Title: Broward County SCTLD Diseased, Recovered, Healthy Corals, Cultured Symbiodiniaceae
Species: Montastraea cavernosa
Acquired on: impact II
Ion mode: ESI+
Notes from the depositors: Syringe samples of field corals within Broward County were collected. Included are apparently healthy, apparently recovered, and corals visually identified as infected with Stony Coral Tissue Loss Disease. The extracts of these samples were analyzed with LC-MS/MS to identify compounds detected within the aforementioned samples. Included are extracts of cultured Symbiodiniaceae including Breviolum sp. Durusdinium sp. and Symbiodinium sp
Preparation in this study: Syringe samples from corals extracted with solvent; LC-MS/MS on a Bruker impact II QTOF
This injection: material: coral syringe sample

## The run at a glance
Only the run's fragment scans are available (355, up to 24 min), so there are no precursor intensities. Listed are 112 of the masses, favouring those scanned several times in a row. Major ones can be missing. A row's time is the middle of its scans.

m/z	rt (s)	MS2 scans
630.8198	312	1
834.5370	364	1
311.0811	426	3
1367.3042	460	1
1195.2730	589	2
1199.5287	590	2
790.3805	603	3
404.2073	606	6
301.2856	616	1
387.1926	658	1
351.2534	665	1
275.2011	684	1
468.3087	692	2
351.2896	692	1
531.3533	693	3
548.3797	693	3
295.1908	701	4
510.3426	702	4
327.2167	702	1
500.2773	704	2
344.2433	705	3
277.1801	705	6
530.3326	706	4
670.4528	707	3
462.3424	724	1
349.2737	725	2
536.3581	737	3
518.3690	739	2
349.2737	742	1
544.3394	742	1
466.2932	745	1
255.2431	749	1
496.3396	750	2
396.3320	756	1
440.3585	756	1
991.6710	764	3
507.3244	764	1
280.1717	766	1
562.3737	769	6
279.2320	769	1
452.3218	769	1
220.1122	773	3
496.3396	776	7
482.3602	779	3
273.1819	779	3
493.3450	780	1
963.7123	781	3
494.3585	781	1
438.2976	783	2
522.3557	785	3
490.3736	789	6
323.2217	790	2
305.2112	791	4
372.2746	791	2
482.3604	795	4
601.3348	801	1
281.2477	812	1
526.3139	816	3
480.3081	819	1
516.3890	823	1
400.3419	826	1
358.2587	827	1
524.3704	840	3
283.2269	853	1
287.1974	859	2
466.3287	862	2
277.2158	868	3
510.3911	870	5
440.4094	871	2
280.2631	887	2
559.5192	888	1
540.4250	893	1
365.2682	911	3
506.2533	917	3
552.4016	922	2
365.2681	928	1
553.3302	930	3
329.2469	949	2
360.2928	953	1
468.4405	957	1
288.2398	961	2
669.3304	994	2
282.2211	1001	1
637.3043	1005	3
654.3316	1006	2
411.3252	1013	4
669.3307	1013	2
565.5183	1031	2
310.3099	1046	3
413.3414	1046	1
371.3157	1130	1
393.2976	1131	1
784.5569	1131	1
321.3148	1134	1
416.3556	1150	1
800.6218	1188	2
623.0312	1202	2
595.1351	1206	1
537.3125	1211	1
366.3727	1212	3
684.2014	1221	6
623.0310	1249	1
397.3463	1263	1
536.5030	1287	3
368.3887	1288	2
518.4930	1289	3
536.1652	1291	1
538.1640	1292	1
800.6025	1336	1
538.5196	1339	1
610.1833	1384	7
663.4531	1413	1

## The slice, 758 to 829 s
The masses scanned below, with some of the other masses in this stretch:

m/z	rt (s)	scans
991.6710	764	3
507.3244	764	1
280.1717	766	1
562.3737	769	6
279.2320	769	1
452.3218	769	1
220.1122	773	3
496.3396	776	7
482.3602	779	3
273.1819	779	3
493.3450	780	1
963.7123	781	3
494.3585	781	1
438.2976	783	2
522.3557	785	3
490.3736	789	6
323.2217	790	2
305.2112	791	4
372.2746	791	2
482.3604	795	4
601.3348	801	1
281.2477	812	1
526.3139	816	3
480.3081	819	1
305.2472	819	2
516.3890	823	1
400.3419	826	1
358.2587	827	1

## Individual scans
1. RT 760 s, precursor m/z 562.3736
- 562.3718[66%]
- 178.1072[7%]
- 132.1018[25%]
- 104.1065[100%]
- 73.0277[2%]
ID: Tentatively LDGCC 22:6, CCC=CCC=CCC=CCC=CCC=CCC=CCCC(=O)OCC(O)COC(OCC[N+](C)(C)C)C(=O)[O-] or a related isomer (C32H51NO7, [M+H]+). (p = 0.66).
Annotated peaks:
104.1065 C5H14NO+
132.1018 C6H14NO2+
178.1072 C7H16NO4+
562.3718 C32H52NO7+ precursor

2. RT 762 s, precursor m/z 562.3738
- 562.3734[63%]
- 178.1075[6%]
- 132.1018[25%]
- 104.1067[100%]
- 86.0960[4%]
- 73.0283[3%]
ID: Tentatively LDGCC 22:6, CCC=CCC=CCC=CCC=CCC=CCC=CCCC(=O)OCC(O)COC(OCC[N+](C)(C)C)C(=O)[O-] or a related isomer (C32H51NO7, [M+H]+). (p = 0.66). Class: Glycerolipids.
Annotated peaks:
86.0960 C5H12N+
104.1067 C5H14NO+
132.1018 C6H14NO2+
178.1075 C7H16NO4+
562.3734 C32H52NO7+ precursor

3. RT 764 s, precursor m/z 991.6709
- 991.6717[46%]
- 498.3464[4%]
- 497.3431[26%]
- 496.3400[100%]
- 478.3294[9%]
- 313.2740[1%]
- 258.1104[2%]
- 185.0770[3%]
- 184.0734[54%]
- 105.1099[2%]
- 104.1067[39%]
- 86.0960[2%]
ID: Ion formula C48H101N2O14P2+; adduct and structure open. (p = 0.98). Class: Glycerophospholipids.
Annotated peaks:
104.1067 C5H14NO+
184.0734 C5H15NO4P+
991.6717 C48H101N2O14P2+ precursor

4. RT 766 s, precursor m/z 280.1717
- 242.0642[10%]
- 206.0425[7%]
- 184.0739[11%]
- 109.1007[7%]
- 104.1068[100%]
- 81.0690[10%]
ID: Fragments with one fitting formula: 109.1007 C8H13+, 104.1068 C5H14NO+, 81.0690 C6H9+. Possible markers: 104.1068 (choline). Ranked ion formulas (unconfirmed): C16H26NOS+ 0.34.

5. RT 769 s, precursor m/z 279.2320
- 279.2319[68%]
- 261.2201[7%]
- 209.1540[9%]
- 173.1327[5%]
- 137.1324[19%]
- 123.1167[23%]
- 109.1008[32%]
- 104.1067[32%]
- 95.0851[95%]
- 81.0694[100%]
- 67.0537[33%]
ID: Ion formula C18H31O2+; adduct and structure open. (p = 1.00). Class: Fatty Acyls.
Annotated peaks:
67.0537 C5H7+
81.0694 C6H9+
95.0851 C7H11+
109.1008 C8H13+
123.1167 C9H15+
137.1324 C10H17+
209.1540 C13H21O2+ (C5H10 lost)
261.2201 C18H29O+ (H2O lost)
279.2319 C18H31O2+ precursor

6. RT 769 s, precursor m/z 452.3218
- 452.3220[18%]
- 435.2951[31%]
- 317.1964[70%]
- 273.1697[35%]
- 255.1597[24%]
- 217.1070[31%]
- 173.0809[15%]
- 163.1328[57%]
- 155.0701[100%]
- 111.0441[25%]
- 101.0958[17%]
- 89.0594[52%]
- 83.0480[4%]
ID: [M+NH4]+ of C22H42O8; best candidate, uncertain: Bis[2-(2-butoxyethoxy)ethyl] hexandioate, CCCCOCCOCCOC(=O)CCCCC(=O)OCCOCCOCCCC. (p = 0.58).
Candidates for C22H42O8 [M+NH4]+, with the chance of each:
0.58 Bis[2-(2-butoxyethoxy)ethyl] hexandioate, CCCCOCCOCCOC(=O)CCCCC(=O)OCCOCCOCCCC
0.05 bis[2-[2-(2-methylpropoxy)ethoxy]ethyl] hexanedioate, CC(C)COCCOCCOC(=O)CCCCC(=O)OCCOCCOCC(C)C
0.37 not listed
Annotated peaks:
89.0594 C4H9O2+
101.0958 C6H13O+
111.0441 C6H7O2+
155.0701 C8H11O3+
163.1328 C8H19O3+
173.0809 C8H13O4+
217.1070 C10H17O5+
435.2951 C22H43O8+ (NH3 lost)
452.3220 C22H46NO8+ precursor

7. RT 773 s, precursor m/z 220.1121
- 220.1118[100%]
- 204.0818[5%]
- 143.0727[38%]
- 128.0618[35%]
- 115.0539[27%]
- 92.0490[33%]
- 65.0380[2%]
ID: [M+H]+ of C16H13N, probably N-phenyl-2H-naphthalen-1-imine, C1=Cc2ccccc2C(=Nc2ccccc2)C1. (p = 0.72). Class: Naphthalenes.
Candidates for C16H13N [M+H]+, with the chance of each:
0.72 N-phenyl-2H-naphthalen-1-imine, C1=Cc2ccccc2C(=Nc2ccccc2)C1
0.06 N-phenyl-1H-naphthalen-2-imine, C1=Cc2ccccc2CC1=Nc1ccccc1
0.22 not listed
Annotated peaks:
65.0380 C5H5+
92.0490 C6H6N+
115.0539 C9H7+
128.0618 C10H8+•
143.0727 C10H9N+•
220.1118 C16H14N+ precursor

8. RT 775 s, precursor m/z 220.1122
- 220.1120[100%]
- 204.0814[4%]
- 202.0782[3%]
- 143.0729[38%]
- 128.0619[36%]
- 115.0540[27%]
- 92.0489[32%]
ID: [M+H]+ of C16H13N, probably N-phenyl-2H-naphthalen-1-imine, C1=Cc2ccccc2C(=Nc2ccccc2)C1. (p = 0.72). Class: Naphthalenes.
Candidates for C16H13N [M+H]+, with the chance of each:
0.72 N-phenyl-2H-naphthalen-1-imine, C1=Cc2ccccc2C(=Nc2ccccc2)C1
0.06 N-phenyl-1H-naphthalen-2-imine, C1=Cc2ccccc2CC1=Nc1ccccc1
0.22 not listed
Annotated peaks:
92.0489 C6H6N+
115.0540 C9H7+
128.0619 C10H8+•
143.0729 C10H9N+•
220.1120 C16H14N+ precursor

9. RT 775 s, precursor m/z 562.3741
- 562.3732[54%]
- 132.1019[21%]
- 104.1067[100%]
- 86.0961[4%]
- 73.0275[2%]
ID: Tentatively LDGCC 22:6, CCC=CCC=CCC=CCC=CCC=CCC=CCCC(=O)OCC(O)COC(OCC[N+](C)(C)C)C(=O)[O-] or a related isomer (C32H51NO7, [M+H]+). (p = 0.67). Class: Glycerolipids.
Annotated peaks:
104.1067 C5H14NO+
132.1019 C6H14NO2+
562.3732 C32H52NO7+ precursor

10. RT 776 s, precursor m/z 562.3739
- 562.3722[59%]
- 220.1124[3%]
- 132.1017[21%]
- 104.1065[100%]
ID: Tentatively LDGCC 22:6, CCC=CCC=CCC=CCC=CCC=CCC=CCCC(=O)OCC(O)COC(OCC[N+](C)(C)C)C(=O)[O-] or a related isomer (C32H51NO7, [M+H]+). (p = 0.66). Class: Glycerolipids.
Annotated peaks:
104.1065 C5H14NO+
132.1017 C6H14NO2+
562.3722 C32H52NO7+ precursor

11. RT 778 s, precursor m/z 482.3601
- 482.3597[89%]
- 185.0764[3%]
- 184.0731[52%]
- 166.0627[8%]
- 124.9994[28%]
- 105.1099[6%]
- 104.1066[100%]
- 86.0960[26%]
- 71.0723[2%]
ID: C24H52NO6P, seen as [M+H]+: LPC O-16:0. (ether lysophosphatidylcholine).
Annotated peaks:
86.0960 C5H12N+
104.1066 C5H14NO+
124.9994 C2H6O4P+
166.0627 C5H13NO3P+
184.0731 C5H15NO4P+
482.3597 C24H53NO6P+ precursor

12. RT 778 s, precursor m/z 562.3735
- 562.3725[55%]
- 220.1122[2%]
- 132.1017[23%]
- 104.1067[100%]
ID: Tentatively LDGCC 22:6, CCC=CCC=CCC=CCC=CCC=CCC=CCCC(=O)OCC(O)COC(OCC[N+](C)(C)C)C(=O)[O-] or a related isomer (C32H51NO7, [M+H]+). (p = 0.66). Class: Glycerolipids.
Annotated peaks:
104.1067 C5H14NO+
132.1017 C6H14NO2+
562.3725 C32H52NO7+ precursor

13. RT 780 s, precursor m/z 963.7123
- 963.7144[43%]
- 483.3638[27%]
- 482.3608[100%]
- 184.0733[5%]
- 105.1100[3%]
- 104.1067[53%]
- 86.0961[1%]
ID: Elutes with scan 11, and together they fit one molecule, C24H52NO6P, as [M+H]+ there and [2M+H]+ here. That would make the ion C48H105N2O12P2+.
Annotated peaks:
104.1067 C5H14NO+
184.0733 C5H15NO4P+
963.7144 C48H105N2O12P2+ precursor

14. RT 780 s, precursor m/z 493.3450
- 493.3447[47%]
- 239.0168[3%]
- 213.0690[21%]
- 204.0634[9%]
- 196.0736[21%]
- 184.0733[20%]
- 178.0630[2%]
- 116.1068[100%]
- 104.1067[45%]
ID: Fragments with one fitting formula: 116.1068 C6H14NO+, 104.1067 C5H14NO+. Possible markers: 104.1067 (choline).

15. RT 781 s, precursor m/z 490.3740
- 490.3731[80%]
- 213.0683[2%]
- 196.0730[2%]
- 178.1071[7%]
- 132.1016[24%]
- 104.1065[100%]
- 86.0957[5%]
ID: Likely LDGCC 16:0, CCCCCCCCCCCCCCCC(=O)OCC(O)COC(OCC[N+](C)(C)C)C(=O)[O-] or a close isomer (C26H51NO7, [M+H]+). (p = 0.84).
Annotated peaks:
86.0957 C5H12N+
104.1065 C5H14NO+
132.1016 C6H14NO2+
178.1071 C7H16NO4+
490.3731 C26H52NO7+ precursor

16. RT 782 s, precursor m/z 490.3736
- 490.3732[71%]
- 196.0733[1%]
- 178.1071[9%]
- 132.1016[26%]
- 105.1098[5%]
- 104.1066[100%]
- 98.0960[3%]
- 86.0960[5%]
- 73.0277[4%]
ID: Likely LDGCC 16:0, CCCCCCCCCCCCCCCC(=O)OCC(O)COC(OCC[N+](C)(C)C)C(=O)[O-] or a close isomer (C26H51NO7, [M+H]+). (p = 0.83).
Annotated peaks:
86.0960 C5H12N+
104.1066 C5H14NO+
132.1016 C6H14NO2+
178.1071 C7H16NO4+
490.3732 C26H52NO7+ precursor

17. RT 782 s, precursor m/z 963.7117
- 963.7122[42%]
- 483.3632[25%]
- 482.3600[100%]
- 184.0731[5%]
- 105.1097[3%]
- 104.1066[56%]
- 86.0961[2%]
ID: Comes out with scan 11, and together they fit one molecule, C24H52NO6P, as [M+H]+ there and [2M+H]+ here. The ion is then C48H105N2O12P2+.
Annotated peaks:
104.1066 C5H14NO+
184.0731 C5H15NO4P+
963.7122 C48H105N2O12P2+ precursor

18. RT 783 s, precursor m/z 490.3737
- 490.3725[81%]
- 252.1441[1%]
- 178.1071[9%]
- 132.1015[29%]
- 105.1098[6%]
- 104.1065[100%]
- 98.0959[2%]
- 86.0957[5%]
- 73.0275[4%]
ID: Likely LDGCC 16:0, CCCCCCCCCCCCCCCC(=O)OCC(O)COC(OCC[N+](C)(C)C)C(=O)[O-] or a close isomer (C26H51NO7, [M+H]+). (p = 0.83).
Annotated peaks:
86.0957 C5H12N+
104.1065 C5H14NO+
132.1015 C6H14NO2+
178.1071 C7H16NO4+
490.3725 C26H52NO7+ precursor

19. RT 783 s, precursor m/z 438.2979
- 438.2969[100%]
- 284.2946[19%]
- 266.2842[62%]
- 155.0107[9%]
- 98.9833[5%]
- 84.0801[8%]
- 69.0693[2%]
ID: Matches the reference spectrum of LPE O-16:1: C21H44NO6P, ion [M+H]+. The chain is known only by its carbons and double bonds. Class: ether lysophosphatidylethanolamine.
Annotated peaks:
84.0801 C5H10N+
98.9833 H4O4P+
155.0107 C3H8O5P+
266.2842 C18H36N+
284.2946 C18H38NO+
438.2969 C21H45NO6P+ precursor

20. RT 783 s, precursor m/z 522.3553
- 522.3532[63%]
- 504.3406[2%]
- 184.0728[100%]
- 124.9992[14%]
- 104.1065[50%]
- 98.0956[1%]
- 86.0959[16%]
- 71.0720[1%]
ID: LPC 18:1, C26H52NO7P, [M+H]+; lysophosphatidylcholine by its class-specific fragments.
Annotated peaks:
86.0959 C5H12N+
104.1065 C5H14NO+
124.9992 C2H6O4P+
184.0728 C5H15NO4P+
522.3532 C26H53NO7P+ precursor

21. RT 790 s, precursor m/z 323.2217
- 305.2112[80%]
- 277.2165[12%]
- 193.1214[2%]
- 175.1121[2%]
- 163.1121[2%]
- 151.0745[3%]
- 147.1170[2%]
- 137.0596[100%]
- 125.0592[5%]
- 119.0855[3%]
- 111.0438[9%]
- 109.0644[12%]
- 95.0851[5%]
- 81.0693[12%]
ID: Ion C19H31O4+, likely [M+H]+ of C19H30O4; structure open. (p = 0.72).
Annotated peaks:
81.0693 C6H9+
95.0851 C7H11+
109.0644 C7H9O+
111.0438 C6H7O2+
125.0592 C7H9O2+
137.0596 C8H9O2+
277.2165 C18H29O2+ (CH2O2 lost)
305.2112 C19H29O3+ (H2O lost)

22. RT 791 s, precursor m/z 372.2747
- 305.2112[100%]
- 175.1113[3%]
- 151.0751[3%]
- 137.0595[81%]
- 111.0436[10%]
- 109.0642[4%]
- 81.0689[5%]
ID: Ion formula C20H38NO5+; adduct and structure open. This scan alone may not settle the call. (p = 0.91).
Annotated peaks:
81.0689 C6H9+
111.0436 C6H7O2+
137.0595 C8H9O2+
305.2112 C19H29O3+

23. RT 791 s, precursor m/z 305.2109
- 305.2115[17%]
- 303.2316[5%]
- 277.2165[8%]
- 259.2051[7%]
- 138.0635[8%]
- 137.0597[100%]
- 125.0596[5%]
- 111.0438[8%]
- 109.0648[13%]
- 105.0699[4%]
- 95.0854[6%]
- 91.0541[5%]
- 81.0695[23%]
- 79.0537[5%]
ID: Comes out with scan 21, and the two masses fit one molecule, C19H30O4, as [M+H]+ there and [M+H-H2O]+ here. The ion is then C19H29O3+.
Annotated peaks:
79.0537 C6H7+
81.0695 C6H9+
91.0541 C7H7+
95.0854 C7H11+
105.0699 C8H9+
109.0648 C7H9O+
111.0438 C6H7O2+
125.0596 C7H9O2+
137.0597 C8H9O2+
259.2051 C18H27O+ (CH2O2 lost)
277.2165 C18H29O2+ (CO lost)
305.2115 C19H29O3+ precursor

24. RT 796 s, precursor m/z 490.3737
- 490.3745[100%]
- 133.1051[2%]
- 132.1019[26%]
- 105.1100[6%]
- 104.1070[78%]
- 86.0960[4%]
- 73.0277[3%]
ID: Likely LDGCC 16:0, CCCCCCCCCCCCCCCC(=O)OCC(O)COC(OCC[N+](C)(C)C)C(=O)[O-] or a close isomer (C26H51NO7, [M+H]+). (p = 0.84).
Annotated peaks:
73.0277 C3H5O2+
86.0960 C5H12N+
104.1070 C5H14NO+
132.1019 C6H14NO2+
490.3745 C26H52NO7+ precursor

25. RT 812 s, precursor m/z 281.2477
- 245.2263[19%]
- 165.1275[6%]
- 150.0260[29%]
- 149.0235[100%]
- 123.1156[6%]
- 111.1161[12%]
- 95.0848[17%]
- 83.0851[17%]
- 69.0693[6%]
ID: Tentative composition C18H33O2+. Much of the strong signal is not assigned to this ion.

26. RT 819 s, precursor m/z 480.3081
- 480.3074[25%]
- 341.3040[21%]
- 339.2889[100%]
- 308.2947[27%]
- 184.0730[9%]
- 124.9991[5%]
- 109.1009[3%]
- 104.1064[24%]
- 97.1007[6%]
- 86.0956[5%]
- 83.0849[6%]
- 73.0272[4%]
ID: Ion formula C23H47NO7P+; adduct and structure open. (p = 1.00). Class: Glycerophospholipids.
Annotated peaks:
73.0272 C3H5O2+
83.0849 C6H11+
86.0956 C5H12N+
97.1007 C7H13+
104.1064 C5H14NO+
124.9991 C2H6O4P+
184.0730 C5H15NO4P+
308.2947 C20H38NO+
339.2889 C21H39O3+
341.3040 C21H41O3+
480.3074 C23H47NO7P+ precursor

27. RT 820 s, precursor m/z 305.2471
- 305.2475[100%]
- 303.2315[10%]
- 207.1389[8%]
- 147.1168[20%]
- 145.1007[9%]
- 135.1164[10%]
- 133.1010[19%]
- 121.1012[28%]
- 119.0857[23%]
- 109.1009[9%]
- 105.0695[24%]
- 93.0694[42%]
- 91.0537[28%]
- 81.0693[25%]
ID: Tentatively the lipid FA 20:4 (C20H32O2, [M+H]+). (p = 0.54).
Annotated peaks:
81.0693 C6H9+
91.0537 C7H7+
93.0694 C7H9+
105.0695 C8H9+
109.1009 C8H13+
119.0857 C9H11+
121.1012 C9H13+
133.1010 C10H13+
135.1164 C10H15+
145.1007 C11H13+
147.1168 C11H15+
305.2475 C20H33O2+ precursor

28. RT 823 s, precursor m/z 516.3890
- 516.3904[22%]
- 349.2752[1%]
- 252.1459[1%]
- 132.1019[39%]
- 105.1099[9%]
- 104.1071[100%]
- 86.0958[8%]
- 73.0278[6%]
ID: Tentatively LDGCC 18:1, CCCCCCCCC=CCCCCCCCC(=O)OCC(O)COC(OCC[N+](C)(C)C)C(=O)[O-] or a related isomer (C28H53NO7, [M+H]+). (p = 0.63).
Annotated peaks:
73.0278 C3H5O2+
86.0958 C5H12N+
104.1071 C5H14NO+
132.1019 C6H14NO2+
516.3904 C28H54NO7+ precursor

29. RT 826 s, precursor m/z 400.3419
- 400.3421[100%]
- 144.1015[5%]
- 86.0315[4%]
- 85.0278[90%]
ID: Ion formula C23H46NO4+; adduct and structure open. (p = 1.00). Class: Fatty Acyls.
Annotated peaks:
85.0278 C4H5O2+
144.1015 C7H14NO2+
400.3421 C23H46NO4+ precursor

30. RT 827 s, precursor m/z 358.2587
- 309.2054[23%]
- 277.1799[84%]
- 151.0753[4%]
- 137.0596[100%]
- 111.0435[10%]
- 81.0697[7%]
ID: Ion C19H36NO5+, likely [M+NH4]+ of C19H32O5; structure open. (p = 0.93).
Candidates for C19H32O5 [M+NH4]+, with the chance of each:
0.26 COC(=O)CCCCCCCCCCC1(OC)OC(=O)C(C)=C1C
0.74 not listed
Annotated peaks:
81.0697 C6H9+
111.0435 C6H7O2+
137.0596 C8H9O2+
277.1799 C17H25O3+
309.2054 C18H29O4+

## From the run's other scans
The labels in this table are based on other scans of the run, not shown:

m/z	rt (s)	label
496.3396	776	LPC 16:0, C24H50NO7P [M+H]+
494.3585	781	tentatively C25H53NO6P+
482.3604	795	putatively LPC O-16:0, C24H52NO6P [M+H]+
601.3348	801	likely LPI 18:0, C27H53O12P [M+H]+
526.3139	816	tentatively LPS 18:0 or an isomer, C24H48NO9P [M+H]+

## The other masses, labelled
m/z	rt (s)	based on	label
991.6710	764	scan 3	C48H101N2O14P2+
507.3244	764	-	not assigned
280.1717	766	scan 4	not assigned
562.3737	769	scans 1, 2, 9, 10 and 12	tentatively LDGCC 22:6 or an isomer, C32H51NO7 [M+H]+
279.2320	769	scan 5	C18H31O2+
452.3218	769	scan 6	tentatively Bis[2-(2-butoxyethoxy)ethyl] hexandioate, C22H42O8 [M+NH4]+, usually a lab contaminant
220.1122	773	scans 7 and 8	likely N-phenyl-2H-naphthalen-1-imine, C16H13N [M+H]+
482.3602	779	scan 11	putatively LPC O-16:0, C24H52NO6P [M+H]+
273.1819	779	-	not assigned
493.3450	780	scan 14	not assigned
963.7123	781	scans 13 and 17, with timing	probably [2M+H]+ of the molecule that gives 482.3602 (putatively LPC O-16:0)
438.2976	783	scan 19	putatively LPE O-16:1, C21H44NO6P [M+H]+
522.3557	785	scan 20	LPC 18:1, C26H52NO7P [M+H]+
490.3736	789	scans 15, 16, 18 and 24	likely LDGCC 16:0 or an isomer, C26H51NO7 [M+H]+
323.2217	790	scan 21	probably C19H30O4 [M+H]+
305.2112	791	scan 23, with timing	probably [M+H-H2O]+ of the molecule that gives 323.2217 (C19H30O4)
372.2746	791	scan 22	probably C20H38NO5+
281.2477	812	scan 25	tentatively C18H33O2+ (the spectrum may be mixed)
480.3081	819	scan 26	C23H47NO7P+
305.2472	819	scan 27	tentatively FA 20:4, C20H32O2 [M+H]+
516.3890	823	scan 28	tentatively LDGCC 18:1 or an isomer, C28H53NO7 [M+H]+
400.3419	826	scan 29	C23H46NO4+
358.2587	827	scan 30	probably C19H32O5 [M+NH4]+

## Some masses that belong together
- At 779 s, 2 masses probably come from one molecule, putatively LPC O-16:0 (C24H52NO6P): 482.3602 [M+H]+ and 963.7123 [2M+H]+.
- At 790 s, 2 masses probably come from one molecule, C19H30O4: 323.2217 [M+H]+ and 305.2112 [M+H-H2O]+.